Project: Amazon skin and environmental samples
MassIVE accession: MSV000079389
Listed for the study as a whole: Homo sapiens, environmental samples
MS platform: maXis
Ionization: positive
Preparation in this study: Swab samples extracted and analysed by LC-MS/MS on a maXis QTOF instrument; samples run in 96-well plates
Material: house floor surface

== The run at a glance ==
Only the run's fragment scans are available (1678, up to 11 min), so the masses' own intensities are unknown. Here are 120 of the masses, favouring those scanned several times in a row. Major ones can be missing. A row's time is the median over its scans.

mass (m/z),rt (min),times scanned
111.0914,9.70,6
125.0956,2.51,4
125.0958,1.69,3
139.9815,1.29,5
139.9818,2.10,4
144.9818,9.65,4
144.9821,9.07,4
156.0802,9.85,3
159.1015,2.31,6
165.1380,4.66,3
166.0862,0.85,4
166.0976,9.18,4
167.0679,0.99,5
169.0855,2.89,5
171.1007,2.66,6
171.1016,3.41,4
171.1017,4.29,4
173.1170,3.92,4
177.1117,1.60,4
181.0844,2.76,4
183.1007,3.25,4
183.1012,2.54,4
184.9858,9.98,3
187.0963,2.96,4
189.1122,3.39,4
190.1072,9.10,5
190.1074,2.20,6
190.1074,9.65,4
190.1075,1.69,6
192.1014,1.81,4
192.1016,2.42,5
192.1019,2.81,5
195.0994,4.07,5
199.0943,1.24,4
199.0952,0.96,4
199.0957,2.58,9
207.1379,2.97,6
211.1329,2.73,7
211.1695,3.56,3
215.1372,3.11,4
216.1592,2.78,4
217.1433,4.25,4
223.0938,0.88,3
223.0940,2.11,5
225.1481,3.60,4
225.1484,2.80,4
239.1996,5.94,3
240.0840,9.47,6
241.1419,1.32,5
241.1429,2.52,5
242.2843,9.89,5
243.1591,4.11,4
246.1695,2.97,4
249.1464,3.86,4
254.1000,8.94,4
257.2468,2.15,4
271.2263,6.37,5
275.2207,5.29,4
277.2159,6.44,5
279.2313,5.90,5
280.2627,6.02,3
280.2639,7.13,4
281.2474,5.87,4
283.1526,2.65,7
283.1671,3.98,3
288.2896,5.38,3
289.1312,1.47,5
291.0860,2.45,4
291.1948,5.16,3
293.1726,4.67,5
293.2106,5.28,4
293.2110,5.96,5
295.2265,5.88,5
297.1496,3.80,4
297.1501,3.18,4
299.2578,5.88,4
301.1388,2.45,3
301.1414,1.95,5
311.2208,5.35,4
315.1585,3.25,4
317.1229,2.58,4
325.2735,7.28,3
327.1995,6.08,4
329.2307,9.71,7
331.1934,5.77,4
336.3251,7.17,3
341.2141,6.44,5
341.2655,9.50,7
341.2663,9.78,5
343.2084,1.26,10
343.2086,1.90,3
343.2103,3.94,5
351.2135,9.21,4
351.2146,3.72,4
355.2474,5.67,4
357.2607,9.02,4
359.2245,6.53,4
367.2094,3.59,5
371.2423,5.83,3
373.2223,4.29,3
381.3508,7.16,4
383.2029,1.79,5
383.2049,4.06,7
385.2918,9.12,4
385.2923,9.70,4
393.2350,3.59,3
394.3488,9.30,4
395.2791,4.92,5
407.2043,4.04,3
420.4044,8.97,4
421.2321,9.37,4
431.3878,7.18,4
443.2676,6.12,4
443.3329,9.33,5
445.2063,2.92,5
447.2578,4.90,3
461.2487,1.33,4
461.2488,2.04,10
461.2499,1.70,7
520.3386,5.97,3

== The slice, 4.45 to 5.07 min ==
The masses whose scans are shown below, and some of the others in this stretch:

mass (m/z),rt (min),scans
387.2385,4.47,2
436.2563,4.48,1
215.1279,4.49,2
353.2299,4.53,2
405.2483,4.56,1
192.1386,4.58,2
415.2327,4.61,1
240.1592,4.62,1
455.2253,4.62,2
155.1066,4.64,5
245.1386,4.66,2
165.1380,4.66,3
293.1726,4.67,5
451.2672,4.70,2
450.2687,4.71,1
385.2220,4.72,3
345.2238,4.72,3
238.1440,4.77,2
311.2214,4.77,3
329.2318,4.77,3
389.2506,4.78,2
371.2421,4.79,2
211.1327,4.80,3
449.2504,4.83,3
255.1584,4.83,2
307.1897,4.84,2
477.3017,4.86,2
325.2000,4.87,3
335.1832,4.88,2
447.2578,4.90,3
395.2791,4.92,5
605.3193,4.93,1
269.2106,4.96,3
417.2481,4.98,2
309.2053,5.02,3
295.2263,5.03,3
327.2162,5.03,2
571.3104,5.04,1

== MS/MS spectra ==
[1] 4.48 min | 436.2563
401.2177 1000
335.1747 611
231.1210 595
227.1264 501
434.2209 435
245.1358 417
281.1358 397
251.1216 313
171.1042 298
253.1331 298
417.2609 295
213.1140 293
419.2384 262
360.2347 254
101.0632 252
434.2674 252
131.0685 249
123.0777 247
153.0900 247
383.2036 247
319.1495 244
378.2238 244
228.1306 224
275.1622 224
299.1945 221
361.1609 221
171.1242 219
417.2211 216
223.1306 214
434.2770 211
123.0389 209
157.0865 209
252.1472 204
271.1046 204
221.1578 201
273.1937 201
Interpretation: Neutral losses: H2O + NH3 to 401.2177. Fragments with one fitting formula: 157.0865 C8H13O3+.

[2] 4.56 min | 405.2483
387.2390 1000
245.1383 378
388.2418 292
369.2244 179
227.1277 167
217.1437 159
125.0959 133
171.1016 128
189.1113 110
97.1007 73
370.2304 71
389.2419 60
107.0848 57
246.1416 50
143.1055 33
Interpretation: Best ion formula, uncertain: C20H37O8+.
Fragment ions: 97.1007 C7H13+; 107.0848 C8H11+; 125.0959 C8H13O+; 171.1016 C9H15O3+; 189.1113 C9H17O4+; 217.1437 C11H21O4+; 227.1277 C12H19O4+; 245.1383 C12H21O5+; 387.2390 C20H35O7+ loss of H2O

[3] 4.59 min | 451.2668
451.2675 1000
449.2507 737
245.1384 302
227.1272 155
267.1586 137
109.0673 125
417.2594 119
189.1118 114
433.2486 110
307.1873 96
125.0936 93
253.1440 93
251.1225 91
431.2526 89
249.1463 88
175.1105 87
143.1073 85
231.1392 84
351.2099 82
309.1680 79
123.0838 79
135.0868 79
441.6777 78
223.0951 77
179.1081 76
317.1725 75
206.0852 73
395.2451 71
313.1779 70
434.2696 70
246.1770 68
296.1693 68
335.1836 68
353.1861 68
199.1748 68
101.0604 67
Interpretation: Fragments with one fitting formula: 143.1073 C8H15O2+, 101.0604 C5H9O2+.

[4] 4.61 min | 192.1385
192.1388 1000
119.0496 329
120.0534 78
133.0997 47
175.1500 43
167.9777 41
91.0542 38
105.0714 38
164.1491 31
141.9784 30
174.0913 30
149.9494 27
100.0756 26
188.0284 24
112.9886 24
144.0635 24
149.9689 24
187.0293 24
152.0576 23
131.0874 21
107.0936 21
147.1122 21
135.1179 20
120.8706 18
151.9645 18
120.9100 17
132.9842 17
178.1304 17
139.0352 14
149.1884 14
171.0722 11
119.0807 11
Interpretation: Ion formula C12H18NO+; adduct and structure open. (p = 1.00).
Fragment ions: 91.0542 C7H7+; 100.0756 C5H10NO+ loss of C7H8; 119.0496 C8H7O+ loss of C4H11N; 192.1388 C12H18NO+ (precursor)

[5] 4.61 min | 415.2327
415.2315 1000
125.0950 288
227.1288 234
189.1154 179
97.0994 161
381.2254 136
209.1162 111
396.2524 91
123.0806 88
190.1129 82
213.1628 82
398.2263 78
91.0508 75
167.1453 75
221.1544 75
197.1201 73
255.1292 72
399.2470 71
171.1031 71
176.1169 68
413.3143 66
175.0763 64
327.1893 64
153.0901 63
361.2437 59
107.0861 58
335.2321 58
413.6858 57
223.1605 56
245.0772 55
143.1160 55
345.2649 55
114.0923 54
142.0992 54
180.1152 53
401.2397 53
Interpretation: Best ion formula, uncertain: C21H35O8+. May be an in-source fragment.

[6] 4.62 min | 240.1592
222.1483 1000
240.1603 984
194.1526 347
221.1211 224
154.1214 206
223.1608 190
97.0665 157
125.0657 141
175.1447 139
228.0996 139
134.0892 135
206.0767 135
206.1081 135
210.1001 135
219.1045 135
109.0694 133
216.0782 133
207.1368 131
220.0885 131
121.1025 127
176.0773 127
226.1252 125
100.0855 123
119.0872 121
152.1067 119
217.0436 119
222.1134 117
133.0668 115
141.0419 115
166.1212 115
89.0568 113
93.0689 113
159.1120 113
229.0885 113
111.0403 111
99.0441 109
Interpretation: Ion formula C13H22NO3+; adduct and structure open. Much of the strong signal is not assigned to this ion.

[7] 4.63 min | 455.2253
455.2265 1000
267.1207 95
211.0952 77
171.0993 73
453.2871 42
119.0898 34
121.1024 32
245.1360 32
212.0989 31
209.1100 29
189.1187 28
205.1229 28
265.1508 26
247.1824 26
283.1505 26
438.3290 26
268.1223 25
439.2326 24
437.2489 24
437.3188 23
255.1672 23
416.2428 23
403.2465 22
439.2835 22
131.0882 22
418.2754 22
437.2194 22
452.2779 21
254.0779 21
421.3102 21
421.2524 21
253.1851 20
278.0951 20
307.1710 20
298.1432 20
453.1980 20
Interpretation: Ion formula C21H36NaO9+; adduct and structure open. This ion alone may not settle the call.

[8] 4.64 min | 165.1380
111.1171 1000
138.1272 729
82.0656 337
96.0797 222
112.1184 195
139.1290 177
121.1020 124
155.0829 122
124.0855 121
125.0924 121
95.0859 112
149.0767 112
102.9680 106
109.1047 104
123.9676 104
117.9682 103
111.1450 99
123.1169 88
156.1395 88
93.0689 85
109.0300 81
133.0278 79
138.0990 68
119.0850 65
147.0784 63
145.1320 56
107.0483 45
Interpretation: Likely formula C10H16N2 ([M+H]+, ion C10H17N2+). (p = 0.91).
Fragment ions: 82.0656 C5H8N+ loss of C5H9N; 93.0689 C7H9+ loss of C3H8N2; 95.0859 C7H11+ loss of C3H6N2; 96.0797 C6H10N+ loss of C4H7N; 111.1171 C8H15+ loss of C2H2N2; 119.0850 C9H11+ loss of CH6N2; 121.1020 C9H13+ loss of CH4N2; 123.1169 C9H15+ loss of CH2N2; 138.1272 C9H16N+ loss of HCN

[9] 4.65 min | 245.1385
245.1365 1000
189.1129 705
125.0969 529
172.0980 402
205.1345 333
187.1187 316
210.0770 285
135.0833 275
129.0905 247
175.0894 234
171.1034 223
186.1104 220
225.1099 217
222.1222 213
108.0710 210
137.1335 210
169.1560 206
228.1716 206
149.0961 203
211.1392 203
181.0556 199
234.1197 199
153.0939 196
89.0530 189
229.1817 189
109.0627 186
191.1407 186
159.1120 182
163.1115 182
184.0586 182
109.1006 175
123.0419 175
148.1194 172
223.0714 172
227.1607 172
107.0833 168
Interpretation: Best ion formula, uncertain: C12H21O5+. Much of the strong signal is not assigned to this ion.

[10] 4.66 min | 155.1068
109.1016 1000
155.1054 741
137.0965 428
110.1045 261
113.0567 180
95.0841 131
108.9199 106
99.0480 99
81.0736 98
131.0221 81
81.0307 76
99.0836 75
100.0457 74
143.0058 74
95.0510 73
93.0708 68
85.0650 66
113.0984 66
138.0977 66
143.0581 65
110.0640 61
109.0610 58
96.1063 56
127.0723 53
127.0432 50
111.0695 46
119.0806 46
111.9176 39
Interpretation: Likely formula C9H14O2 ([M+H]+, ion C9H15O2+). This scan alone may not settle the call. (p = 0.75).
Fragment ions: 85.0650 C5H9O+ loss of C4H6O; 93.0708 C7H9+ loss of C2H6O2; 109.1016 C8H13+ loss of CH2O2; 137.0965 C9H13O+ loss of H2O; 155.1054 C9H15O2+ (precursor)
Candidates for C9H14O2 [M+H]+, with the chance of each: 5-pentyl-3H-furan-2-one, CCCCCC1=CCC(=O)O1: 16%; 6-hydroxy-4-methylbicyclo[2.2.2]octan-2-one, CC12CCC(C(=O)C1)C(O)C2: 4%; none of these: 80%

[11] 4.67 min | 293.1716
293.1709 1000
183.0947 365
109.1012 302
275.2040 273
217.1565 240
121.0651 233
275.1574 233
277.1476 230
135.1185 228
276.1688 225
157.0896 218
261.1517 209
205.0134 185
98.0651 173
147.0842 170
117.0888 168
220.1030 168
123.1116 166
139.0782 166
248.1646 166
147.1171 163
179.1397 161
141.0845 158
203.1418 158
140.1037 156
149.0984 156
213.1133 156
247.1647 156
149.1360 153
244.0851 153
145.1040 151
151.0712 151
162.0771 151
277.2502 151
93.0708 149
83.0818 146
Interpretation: Best ion formula, uncertain: C15H26NaO4+. This scan alone may not settle the call. Much of the strong signal is not assigned to this ion.

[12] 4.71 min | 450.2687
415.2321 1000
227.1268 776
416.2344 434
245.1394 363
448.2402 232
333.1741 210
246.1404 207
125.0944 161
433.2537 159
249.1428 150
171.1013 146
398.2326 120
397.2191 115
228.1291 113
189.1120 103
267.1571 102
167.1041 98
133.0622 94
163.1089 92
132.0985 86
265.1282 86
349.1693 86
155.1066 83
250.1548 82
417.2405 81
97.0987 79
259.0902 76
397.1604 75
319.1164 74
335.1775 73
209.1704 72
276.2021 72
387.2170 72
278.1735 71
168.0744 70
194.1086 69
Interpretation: Best ion formula, uncertain: C21H40NO9+.
Fragment ions: 155.1066 C9H15O2+; 171.1013 C9H15O3+; 189.1120 C9H17O4+; 227.1268 C12H19O4+; 245.1394 C12H21O5+; 246.1404 C19H18+•; 265.1282 C11H21O7+; 415.2321 C21H35O8+ loss of H2O + NH3

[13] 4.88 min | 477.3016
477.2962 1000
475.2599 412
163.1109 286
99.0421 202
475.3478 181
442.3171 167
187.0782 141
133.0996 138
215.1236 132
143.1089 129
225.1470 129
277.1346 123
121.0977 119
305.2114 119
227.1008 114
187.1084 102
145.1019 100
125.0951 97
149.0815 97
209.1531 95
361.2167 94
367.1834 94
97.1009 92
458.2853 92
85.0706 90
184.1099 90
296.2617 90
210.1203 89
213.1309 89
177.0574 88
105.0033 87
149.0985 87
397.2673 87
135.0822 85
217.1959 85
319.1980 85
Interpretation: Fragments with one fitting formula: 145.1019 C11H13+, 97.1009 C7H13+.

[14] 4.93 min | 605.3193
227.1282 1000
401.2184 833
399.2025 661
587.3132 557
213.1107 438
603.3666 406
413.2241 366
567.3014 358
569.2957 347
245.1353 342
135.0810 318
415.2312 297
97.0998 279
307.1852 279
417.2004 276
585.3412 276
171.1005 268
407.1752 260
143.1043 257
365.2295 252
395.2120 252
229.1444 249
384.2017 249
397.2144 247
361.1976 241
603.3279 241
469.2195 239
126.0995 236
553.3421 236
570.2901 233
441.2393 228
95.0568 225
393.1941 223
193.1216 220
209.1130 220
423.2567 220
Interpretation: Neutral losses: 2 H2O to 569.2957. Fragments with one fitting formula: 135.0810 C9H11O+.

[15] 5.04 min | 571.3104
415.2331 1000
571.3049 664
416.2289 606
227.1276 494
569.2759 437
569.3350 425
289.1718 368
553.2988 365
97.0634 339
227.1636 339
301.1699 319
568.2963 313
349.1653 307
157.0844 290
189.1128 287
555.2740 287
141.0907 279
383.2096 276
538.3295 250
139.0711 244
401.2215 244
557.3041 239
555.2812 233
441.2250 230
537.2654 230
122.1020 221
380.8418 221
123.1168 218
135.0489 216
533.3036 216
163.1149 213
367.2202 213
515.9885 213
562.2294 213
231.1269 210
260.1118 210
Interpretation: Neutral losses: H2O to 553.2988. Fragments with one fitting formula: 123.1168 C9H15+.

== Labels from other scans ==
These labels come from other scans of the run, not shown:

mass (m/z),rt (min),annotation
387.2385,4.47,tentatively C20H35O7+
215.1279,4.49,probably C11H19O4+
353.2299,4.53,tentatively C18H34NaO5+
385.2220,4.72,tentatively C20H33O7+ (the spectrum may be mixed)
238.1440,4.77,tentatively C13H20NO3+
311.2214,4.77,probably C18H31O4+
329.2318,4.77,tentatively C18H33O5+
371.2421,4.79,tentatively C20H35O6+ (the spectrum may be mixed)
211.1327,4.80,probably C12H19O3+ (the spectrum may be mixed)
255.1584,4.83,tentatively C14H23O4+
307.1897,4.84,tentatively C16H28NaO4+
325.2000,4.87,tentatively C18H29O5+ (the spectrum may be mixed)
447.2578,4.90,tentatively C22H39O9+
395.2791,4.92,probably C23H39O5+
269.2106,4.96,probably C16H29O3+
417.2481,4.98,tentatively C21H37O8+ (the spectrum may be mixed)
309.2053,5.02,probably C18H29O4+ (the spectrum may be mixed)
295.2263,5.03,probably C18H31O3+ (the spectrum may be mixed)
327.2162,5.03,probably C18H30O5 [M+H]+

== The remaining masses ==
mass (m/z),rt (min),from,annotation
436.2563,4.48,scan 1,no label
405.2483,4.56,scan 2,tentatively C20H37O8+
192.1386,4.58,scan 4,C12H18NO+
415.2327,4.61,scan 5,tentatively C21H35O8+
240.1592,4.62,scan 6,probably C13H22NO3+ (the spectrum may be mixed)
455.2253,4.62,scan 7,probably C21H36NaO9+
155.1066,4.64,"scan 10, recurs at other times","probably C9H14O2 [M+H]+ (perhaps background, or a peak's tail)"
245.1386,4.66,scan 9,tentatively C12H21O5+ (the spectrum may be mixed)
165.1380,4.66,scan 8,probably C10H16N2 [M+H]+
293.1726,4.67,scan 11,tentatively C15H26NaO4+ (the spectrum may be mixed)
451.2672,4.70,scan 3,no label
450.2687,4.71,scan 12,tentatively C21H40NO9+
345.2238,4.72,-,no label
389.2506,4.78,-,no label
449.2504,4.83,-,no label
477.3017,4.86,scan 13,no label
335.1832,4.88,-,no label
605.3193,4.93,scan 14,no label
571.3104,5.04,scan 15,no label